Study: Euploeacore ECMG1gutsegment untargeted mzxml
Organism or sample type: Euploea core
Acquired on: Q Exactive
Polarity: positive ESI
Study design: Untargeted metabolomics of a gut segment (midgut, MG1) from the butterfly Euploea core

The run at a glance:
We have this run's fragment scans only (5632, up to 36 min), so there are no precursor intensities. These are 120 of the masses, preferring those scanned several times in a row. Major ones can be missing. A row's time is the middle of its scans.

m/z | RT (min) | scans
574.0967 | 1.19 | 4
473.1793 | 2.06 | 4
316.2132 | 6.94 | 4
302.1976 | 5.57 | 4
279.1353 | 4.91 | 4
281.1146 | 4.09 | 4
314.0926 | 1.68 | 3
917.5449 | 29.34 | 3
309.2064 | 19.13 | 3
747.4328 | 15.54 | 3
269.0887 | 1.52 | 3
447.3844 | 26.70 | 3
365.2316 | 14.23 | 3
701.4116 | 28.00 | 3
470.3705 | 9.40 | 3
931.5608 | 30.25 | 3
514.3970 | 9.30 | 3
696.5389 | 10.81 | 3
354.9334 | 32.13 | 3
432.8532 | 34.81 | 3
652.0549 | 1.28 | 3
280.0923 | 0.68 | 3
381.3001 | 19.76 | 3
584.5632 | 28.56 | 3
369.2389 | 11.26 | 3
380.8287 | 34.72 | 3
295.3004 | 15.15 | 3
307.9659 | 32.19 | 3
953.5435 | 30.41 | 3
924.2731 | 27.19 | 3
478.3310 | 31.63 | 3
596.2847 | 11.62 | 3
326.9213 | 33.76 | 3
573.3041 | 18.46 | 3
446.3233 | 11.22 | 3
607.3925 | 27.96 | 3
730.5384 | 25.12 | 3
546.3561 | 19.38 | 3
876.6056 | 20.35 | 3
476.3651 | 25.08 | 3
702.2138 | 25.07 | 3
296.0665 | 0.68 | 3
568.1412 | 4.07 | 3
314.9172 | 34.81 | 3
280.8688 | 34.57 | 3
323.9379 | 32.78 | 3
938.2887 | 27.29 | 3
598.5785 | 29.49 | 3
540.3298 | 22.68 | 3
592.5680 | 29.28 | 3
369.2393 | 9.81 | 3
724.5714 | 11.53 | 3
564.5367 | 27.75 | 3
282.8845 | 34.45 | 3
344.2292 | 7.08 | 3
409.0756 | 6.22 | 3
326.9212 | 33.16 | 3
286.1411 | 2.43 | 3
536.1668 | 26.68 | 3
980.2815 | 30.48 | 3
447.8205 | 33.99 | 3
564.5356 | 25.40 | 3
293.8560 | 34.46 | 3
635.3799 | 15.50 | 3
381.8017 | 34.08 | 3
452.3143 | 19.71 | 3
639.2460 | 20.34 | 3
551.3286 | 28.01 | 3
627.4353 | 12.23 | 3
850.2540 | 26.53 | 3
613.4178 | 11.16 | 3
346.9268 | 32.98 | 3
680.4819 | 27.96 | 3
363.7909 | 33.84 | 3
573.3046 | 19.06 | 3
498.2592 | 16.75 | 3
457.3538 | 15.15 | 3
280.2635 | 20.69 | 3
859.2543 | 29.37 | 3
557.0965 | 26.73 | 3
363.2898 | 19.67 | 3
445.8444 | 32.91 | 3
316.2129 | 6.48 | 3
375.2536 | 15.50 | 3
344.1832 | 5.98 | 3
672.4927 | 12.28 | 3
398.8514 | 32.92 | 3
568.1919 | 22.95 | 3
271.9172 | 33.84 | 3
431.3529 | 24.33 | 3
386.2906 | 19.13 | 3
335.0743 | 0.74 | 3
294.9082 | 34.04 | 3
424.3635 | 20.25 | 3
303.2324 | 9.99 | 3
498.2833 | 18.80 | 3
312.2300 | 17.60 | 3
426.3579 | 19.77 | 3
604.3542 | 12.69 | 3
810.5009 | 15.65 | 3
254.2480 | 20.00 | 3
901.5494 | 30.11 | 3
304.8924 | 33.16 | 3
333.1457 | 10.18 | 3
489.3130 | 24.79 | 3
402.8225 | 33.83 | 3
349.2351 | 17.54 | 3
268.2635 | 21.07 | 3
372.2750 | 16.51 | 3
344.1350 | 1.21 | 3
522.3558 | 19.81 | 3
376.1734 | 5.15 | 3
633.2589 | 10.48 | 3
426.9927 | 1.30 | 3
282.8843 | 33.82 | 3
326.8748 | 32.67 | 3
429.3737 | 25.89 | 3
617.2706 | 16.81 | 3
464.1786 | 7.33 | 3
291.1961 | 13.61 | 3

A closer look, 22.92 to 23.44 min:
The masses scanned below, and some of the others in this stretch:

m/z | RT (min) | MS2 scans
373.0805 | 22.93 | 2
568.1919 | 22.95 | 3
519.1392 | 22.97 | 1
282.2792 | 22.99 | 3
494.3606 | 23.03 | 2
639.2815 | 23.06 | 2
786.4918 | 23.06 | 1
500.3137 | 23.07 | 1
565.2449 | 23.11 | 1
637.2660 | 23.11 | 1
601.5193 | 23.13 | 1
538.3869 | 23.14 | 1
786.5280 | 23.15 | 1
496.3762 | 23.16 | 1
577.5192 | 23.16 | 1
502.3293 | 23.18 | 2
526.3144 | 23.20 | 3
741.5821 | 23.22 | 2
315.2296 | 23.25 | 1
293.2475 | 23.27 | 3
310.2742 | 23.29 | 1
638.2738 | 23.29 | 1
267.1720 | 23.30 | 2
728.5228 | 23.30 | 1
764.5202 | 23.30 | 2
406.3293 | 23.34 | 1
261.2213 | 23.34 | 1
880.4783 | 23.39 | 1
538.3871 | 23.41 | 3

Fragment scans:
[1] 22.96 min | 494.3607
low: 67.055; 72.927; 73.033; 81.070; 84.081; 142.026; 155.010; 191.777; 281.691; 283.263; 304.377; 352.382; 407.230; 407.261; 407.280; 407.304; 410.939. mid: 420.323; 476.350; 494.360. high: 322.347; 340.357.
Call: Lipid LPE O-20:1 (C25H52NO6P, [M+H]+); chains and positions are not fixed.
Assigned peaks: 494.360 = precursor; 476.350 = C25H51NO5P+ (H2O lost); 420.323 = C22H47NO4P+ (C3H6O2 lost); 340.357 = C22H46NO+; 322.347 = C22H44N+; 155.010 = C3H8O5P+

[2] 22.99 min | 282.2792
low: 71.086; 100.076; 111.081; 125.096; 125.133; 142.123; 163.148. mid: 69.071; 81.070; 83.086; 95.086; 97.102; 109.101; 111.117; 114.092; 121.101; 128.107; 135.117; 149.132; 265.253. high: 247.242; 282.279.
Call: A weak lead: FA 18:1 amide, C18H35NO, [M+H]+.
Assigned peaks: 282.279 = precursor; 265.253 = C18H33O+ (NH3 lost); 247.242 = C18H31+ (H2O + NH3 lost); 149.132 = C11H17+; 142.123 = C8H16NO+; 135.117 = C10H15+; 128.107 = C7H14NO+; 125.133 = C9H17+; 125.096 = C8H13O+; 121.101 = C9H13+; 114.092 = C6H12NO+; 111.117 = C8H15+; 111.081 = C7H11O+; 109.101 = C8H13+; 100.076 = C5H10NO+; 97.102 = C7H13+; 95.086 = C7H11+; 83.086 = C6H11+; 81.070 = C6H9+; 71.086 = C5H11+; 69.071 = C5H9+

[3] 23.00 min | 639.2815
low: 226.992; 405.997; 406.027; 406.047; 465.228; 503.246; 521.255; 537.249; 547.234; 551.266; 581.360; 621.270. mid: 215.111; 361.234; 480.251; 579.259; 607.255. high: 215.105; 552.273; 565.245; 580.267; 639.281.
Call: Ion formula probably C36H39N4O7+.
Assigned peaks: 639.281 = precursor; 621.270 = C36H37N4O6+ (H2O lost); 607.255 = C35H35N4O6+ (CH4O lost); 579.259 = C34H35N4O5+ (C2H4O2 lost); 565.245 = C33H33N4O5+ (C3H6O2 lost); 551.266 = C33H35N4O4+ (C3H4O3 lost); 547.234 = C33H31N4O4+ (C3H8O3 lost); 537.249 = C32H33N4O4+; 215.105 = C12H13N3O+•

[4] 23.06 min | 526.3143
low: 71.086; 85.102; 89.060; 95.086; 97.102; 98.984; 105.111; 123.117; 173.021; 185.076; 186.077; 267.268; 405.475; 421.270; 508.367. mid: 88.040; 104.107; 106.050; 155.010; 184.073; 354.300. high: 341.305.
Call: A weak lead: LPS 18:0, C24H48NO9P, [M+H]+.
Assigned peaks: 421.270 = C21H42O6P+; 354.300 = C21H40NO3+; 341.305 = C21H41O3+; 184.073 = C5H15NO4P+; 173.021 = C3H10O6P+; 155.010 = C3H8O5P+; 106.050 = C3H8NO3+; 104.107 = C5H14NO+; 88.040 = C3H6NO2+

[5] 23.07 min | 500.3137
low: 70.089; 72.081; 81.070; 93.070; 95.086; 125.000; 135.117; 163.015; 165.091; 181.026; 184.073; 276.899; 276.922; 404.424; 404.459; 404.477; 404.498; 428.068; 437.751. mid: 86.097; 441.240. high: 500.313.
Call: A weak lead: LPC 18:3, C26H48NO7P, [M+H-H2O]+.
Assigned peaks: 500.313 = precursor; 441.240 = C23H38O6P+ (C3H9N lost); 184.073 = C5H15NO4P+; 181.026 = C5H10O5P+; 165.091 = C10H13O2+; 163.015 = C5H8O4P+; 125.000 = C2H6O4P+; 95.086 = C7H11+; 86.097 = C5H12N+; 81.070 = C6H9+; 72.081 = C4H10N+

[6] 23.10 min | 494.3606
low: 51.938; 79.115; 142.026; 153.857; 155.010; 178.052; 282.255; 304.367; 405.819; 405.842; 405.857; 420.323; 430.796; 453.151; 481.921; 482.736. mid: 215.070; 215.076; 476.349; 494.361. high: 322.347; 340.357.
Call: Probably LPE O-20:1, C25H52NO6P, as [M+H]+.
Assigned peaks: 494.361 = precursor; 476.349 = C25H51NO5P+ (H2O lost); 420.323 = C22H47NO4P+ (C3H6O2 lost); 340.357 = C22H46NO+; 322.347 = C22H44N+

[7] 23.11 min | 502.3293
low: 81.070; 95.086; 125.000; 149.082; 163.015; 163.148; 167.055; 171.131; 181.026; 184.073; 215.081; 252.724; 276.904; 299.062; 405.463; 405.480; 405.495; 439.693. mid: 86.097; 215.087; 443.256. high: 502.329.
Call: Ion formula probably C26H49NO6P+.
Assigned peaks: 502.329 = precursor; 443.256 = C23H40O6P+ (C3H9N lost); 184.073 = C5H15NO4P+; 181.026 = C5H10O5P+; 163.015 = C5H8O4P+; 125.000 = C2H6O4P+; 86.097 = C5H12N+; 81.070 = C6H9+

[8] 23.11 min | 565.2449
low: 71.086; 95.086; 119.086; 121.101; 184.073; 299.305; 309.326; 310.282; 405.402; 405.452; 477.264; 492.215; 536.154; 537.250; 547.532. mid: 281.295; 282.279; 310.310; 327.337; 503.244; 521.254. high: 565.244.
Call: Mass differences fit CO to 537.250, CO2 to 521.254. Fragments with one fitting formula: 121.101 C9H13+, 119.086 C9H11+, 95.086 C7H11+, 71.086 C5H11+. Tentative formulas, best first: C20H41N2O16+ 0.10. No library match.

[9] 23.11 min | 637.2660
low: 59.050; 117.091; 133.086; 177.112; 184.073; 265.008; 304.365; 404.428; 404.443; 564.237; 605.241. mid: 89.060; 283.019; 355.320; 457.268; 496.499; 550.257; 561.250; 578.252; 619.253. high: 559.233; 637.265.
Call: Ion formula probably C36H37N4O7+.

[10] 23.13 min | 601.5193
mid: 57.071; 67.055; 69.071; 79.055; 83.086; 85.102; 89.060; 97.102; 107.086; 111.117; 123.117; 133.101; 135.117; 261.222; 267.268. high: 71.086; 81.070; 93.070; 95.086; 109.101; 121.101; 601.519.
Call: Ion formula probably C39H69O4+.
Assigned peaks: 601.519 = precursor; 267.268 = C18H35O+; 261.222 = C18H29O+; 135.117 = C10H15+; 133.101 = C10H13+; 123.117 = C9H15+; 121.101 = C9H13+; 111.117 = C8H15+; 109.101 = C8H13+; 107.086 = C8H11+; 97.102 = C7H13+; 95.086 = C7H11+; 93.070 = C7H9+; 85.102 = C6H13+; 83.086 = C6H11+; 81.070 = C6H9+; 79.055 = C6H7+; 71.086 = C5H11+; 69.071 = C5H9+; 67.055 = C5H7+; 57.071 = C4H9+

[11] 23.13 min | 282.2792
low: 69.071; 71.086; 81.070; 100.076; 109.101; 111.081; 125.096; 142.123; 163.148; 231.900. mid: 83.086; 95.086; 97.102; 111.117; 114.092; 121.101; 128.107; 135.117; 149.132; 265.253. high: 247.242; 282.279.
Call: Ion formula C18H36NO+; adduct and structure open. Class: Fatty Acyls.
Assigned peaks: 282.279 = precursor; 265.253 = C18H33O+ (NH3 lost); 247.242 = C18H31+ (H2O + NH3 lost); 149.132 = C11H17+; 142.123 = C8H16NO+; 135.117 = C10H15+; 128.107 = C7H14NO+; 125.096 = C8H13O+; 121.101 = C9H13+; 114.092 = C6H12NO+; 111.117 = C8H15+; 111.081 = C7H11O+; 109.101 = C8H13+; 100.076 = C5H10NO+; 97.102 = C7H13+; 95.086 = C7H11+; 83.086 = C6H11+; 81.070 = C6H9+; 71.086 = C5H11+; 69.071 = C5H9+

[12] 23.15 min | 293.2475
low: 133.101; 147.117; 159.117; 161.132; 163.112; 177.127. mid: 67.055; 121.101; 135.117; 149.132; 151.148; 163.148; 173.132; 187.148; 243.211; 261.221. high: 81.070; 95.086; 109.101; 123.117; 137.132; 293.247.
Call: Likely formula C19H32O2 ([M+H]+, ion C19H33O2+). Class: Fatty Acyls.
Assigned peaks: 293.247 = precursor; 261.221 = C18H29O+ (CH4O lost); 243.211 = C18H27+; 177.127 = C12H17O+; 163.148 = C12H19+; 163.112 = C11H15O+; 161.132 = C12H17+; 159.117 = C12H15+; 151.148 = C11H19+; 149.132 = C11H17+; 147.117 = C11H15+; 137.132 = C10H17+; 135.117 = C10H15+; 133.101 = C10H13+; 123.117 = C9H15+; 121.101 = C9H13+; 109.101 = C8H13+; 95.086 = C7H11+; 81.070 = C6H9+; 67.055 = C5H7+

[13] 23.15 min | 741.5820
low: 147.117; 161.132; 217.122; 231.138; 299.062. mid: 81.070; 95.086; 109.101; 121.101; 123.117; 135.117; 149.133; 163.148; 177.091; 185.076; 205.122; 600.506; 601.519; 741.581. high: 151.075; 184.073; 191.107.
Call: Fragments with one fitting formula: 163.148 C12H19+, 161.132 C12H17+, 149.133 C11H17+, 147.117 C11H15+, 135.117 C10H15+, 123.117 C9H15+, 121.101 C9H13+, 109.101 C8H13+, 95.086 C7H11+, 81.070 C6H9+. No formula scored well. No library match.

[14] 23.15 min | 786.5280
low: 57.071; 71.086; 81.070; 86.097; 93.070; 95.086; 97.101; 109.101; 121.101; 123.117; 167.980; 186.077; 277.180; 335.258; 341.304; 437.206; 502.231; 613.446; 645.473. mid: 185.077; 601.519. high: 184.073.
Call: Ion formula probably C42H77NO10P+.
Assigned peaks: 601.519 = C39H69O4+; 277.180 = C17H25O3+; 184.073 = C5H15NO4P+

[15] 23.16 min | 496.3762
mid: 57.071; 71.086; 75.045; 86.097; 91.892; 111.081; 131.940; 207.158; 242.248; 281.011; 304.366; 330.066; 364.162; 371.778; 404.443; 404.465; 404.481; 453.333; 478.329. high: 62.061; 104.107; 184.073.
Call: [M+H]+ of C25H54NO6P; a weak lead is 1-O-hexadecyl-2-C-methyl-3-phosphatidylcholine, CCCCCCCCCCCCCCCCOCC(C)(O)COP(=O)([O-])OCC[N+](C)(C)C or something close to it. Class: Glycerophospholipids.
Assigned peaks: 453.333 = C23H50O6P+ (C2H5N lost); 242.248 = C15H32NO+; 184.073 = C5H15NO4P+; 111.081 = C7H11O+; 104.107 = C5H14NO+; 86.097 = C5H12N+; 75.045 = C3H7O2+; 71.086 = C5H11+; 62.061 = C2H8NO+; 57.071 = C4H9+

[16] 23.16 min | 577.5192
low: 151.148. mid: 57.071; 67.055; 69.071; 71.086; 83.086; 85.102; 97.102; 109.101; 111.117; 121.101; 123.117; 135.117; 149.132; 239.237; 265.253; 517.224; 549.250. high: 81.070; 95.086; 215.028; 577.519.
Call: Ion formula C37H69O4+; adduct and structure open.
Assigned peaks: 577.519 = precursor; 265.253 = C18H33O+; 239.237 = C16H31O+; 151.148 = C11H19+; 149.132 = C11H17+; 135.117 = C10H15+; 123.117 = C9H15+; 121.101 = C9H13+; 111.117 = C8H15+; 109.101 = C8H13+; 97.102 = C7H13+; 95.086 = C7H11+; 85.102 = C6H13+; 83.086 = C6H11+; 81.070 = C6H9+; 71.086 = C5H11+; 69.071 = C5H9+; 67.055 = C5H7+; 57.071 = C4H9+

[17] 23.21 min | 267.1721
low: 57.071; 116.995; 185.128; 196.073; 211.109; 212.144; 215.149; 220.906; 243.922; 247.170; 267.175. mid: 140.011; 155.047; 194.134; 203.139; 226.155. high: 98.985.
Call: [M+H]+ of C12H27O4P; a weak lead is Tributyl phosphate, CCCCOP(=O)(OCCCC)OCCCC or something close to it.
Ranked candidates for C12H27O4P [M+H]+: Tributyl phosphate, CCCCOP(=O)(OCCCC)OCCCC, p=29%; Triisobutyl phosphate, CC(C)COP(=O)(OCC(C)C)OCC(C)C, p=9%; none of these, p=62%
Assigned peaks: 267.175 = precursor; 155.047 = C4H12O4P+; 98.985 = H4O4P+

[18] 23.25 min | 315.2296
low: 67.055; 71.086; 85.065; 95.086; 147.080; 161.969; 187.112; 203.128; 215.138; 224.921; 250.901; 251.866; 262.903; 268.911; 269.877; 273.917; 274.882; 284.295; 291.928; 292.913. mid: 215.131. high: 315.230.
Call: Ion formula C19H32NaO2+; adduct and structure open. Another ion of the same compound would help confirm this.

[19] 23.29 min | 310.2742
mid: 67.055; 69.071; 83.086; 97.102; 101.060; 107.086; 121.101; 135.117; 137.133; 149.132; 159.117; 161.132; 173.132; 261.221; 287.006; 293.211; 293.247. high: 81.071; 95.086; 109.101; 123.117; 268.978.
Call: A weak lead: FA 18:3 methyl ester, C19H32O2, [M+NH4]+.
Assigned peaks: 293.247 = C19H33O2+ (NH3 lost); 261.221 = C18H29O+; 161.132 = C12H17+; 159.117 = C12H15+; 149.132 = C11H17+; 137.133 = C10H17+; 135.117 = C10H15+; 123.117 = C9H15+; 121.101 = C9H13+; 109.101 = C8H13+; 107.086 = C8H11+; 101.060 = C5H9O2+; 97.102 = C7H13+; 95.086 = C7H11+; 83.086 = C6H11+; 81.071 = C6H9+; 69.071 = C5H9+; 67.055 = C5H7+

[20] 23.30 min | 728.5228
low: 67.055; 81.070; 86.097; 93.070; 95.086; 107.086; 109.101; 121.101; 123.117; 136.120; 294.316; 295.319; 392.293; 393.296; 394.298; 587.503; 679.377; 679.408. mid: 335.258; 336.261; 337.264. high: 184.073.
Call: [M+H]+ of PC 32:3, C40H74NO8P (rule-based lipid annotation).
Assigned peaks: 335.258 = C21H35O3+; 184.073 = C5H15NO4P+; 95.086 = C7H11+

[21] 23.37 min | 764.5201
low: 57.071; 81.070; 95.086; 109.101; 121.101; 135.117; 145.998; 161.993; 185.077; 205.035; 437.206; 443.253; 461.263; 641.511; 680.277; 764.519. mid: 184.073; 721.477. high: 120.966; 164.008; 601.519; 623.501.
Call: Ion formula C41H76NNaO8P+; adduct and structure open. Class: Glycerophospholipids.
Assigned peaks: 764.519 = precursor; 721.477 = C39H71NaO8P+ (C2H5N lost); 623.501 = C39H68NaO4+; 437.206 = C21H35NaO6P+; 164.008 = C2H8NNaO4P+; 145.998 = C2H6NNaO3P+

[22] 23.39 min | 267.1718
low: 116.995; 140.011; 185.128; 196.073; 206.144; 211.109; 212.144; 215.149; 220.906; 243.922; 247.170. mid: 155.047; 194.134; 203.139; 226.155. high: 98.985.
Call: [M+H]+ of C12H27O4P; a weak lead is Tributyl phosphate, CCCCOP(=O)(OCCCC)OCCCC or something close to it.
Ranked candidates for C12H27O4P [M+H]+: Tributyl phosphate, CCCCOP(=O)(OCCCC)OCCCC, p=29%; Triisobutyl phosphate, CC(C)COP(=O)(OCC(C)C)OCC(C)C, p=9%; none of these, p=62%
Assigned peaks: 155.047 = C4H12O4P+; 98.985 = H4O4P+

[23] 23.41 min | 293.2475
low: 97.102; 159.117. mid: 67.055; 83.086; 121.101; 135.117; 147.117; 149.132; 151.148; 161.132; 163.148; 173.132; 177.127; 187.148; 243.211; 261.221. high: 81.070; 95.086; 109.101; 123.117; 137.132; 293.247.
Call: Likely formula C19H32O2 ([M+H]+, ion C19H33O2+).
Assigned peaks: 293.247 = precursor; 261.221 = C18H29O+ (CH4O lost); 243.211 = C18H27+; 177.127 = C12H17O+; 163.148 = C12H19+; 161.132 = C12H17+; 159.117 = C12H15+; 151.148 = C11H19+; 149.132 = C11H17+; 147.117 = C11H15+; 137.132 = C10H17+; 135.117 = C10H15+; 123.117 = C9H15+; 121.101 = C9H13+; 109.101 = C8H13+; 97.102 = C7H13+; 95.086 = C7H11+; 83.086 = C6H11+; 81.070 = C6H9+; 67.055 = C5H7+

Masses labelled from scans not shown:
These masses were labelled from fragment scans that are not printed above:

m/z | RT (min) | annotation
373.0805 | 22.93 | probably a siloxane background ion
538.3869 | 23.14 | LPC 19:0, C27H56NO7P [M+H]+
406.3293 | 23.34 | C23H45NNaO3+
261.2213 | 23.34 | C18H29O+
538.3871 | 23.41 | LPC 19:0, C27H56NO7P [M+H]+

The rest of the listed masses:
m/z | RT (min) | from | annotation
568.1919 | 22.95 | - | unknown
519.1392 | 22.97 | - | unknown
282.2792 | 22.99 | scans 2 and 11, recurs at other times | tentatively FA 18:1 amide, C18H35NO [M+H]+, usually a lab contaminant (perhaps background, or a peak's tail)
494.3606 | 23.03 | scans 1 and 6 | LPE O-20:1, C25H52NO6P [M+H]+
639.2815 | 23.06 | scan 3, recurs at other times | tentatively C36H39N4O7+ (perhaps background, or a peak's tail)
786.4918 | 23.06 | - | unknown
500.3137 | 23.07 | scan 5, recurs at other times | tentatively LPC 18:3, C26H48NO7P [M+H-H2O]+ (perhaps background, or a peak's tail)
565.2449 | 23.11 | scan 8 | unknown
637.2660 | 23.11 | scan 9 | tentatively C36H37N4O7+
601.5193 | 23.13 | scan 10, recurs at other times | tentatively C39H69O4+ (perhaps background, or a peak's tail)
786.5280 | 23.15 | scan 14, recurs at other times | tentatively C42H77NO10P+ (perhaps background, or a peak's tail)
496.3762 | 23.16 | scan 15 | tentatively 1-O-hexadecyl-2-C-methyl-3-phosphatidylcholine or an isomer, C25H54NO6P [M+H]+
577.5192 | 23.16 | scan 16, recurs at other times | C37H69O4+ (perhaps background, or a peak's tail)
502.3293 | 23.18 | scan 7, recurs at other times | tentatively C26H49NO6P+ (perhaps background, or a peak's tail)
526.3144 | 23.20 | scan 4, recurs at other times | tentatively LPS 18:0, C24H48NO9P [M+H]+ (perhaps background, or a peak's tail)
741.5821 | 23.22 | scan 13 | unknown
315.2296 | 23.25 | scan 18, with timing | probably [M+Na]+ of the molecule that gives 310.2742 (tentatively FA 18:3 methyl ester)
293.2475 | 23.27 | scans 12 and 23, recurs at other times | probably C19H32O2 [M+H]+ (perhaps background, or a peak's tail)
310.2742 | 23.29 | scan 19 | tentatively FA 18:3 methyl ester, C19H32O2 [M+NH4]+
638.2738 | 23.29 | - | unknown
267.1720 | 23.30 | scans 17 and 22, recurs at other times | tentatively Tributyl phosphate or an isomer, C12H27O4P [M+H]+, usually a lab contaminant (perhaps background, or a peak's tail)
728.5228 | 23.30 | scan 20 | PC 32:3, C40H74NO8P [M+H]+
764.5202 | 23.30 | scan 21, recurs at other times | C41H76NNaO8P+ (perhaps background, or a peak's tail)
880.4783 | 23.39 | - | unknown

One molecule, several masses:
- At 23.29 min, 2 masses probably come from one molecule, tentatively FA 18:3 methyl ester (C19H32O2): 310.2742 [M+NH4]+ and 315.2296 [M+Na]+.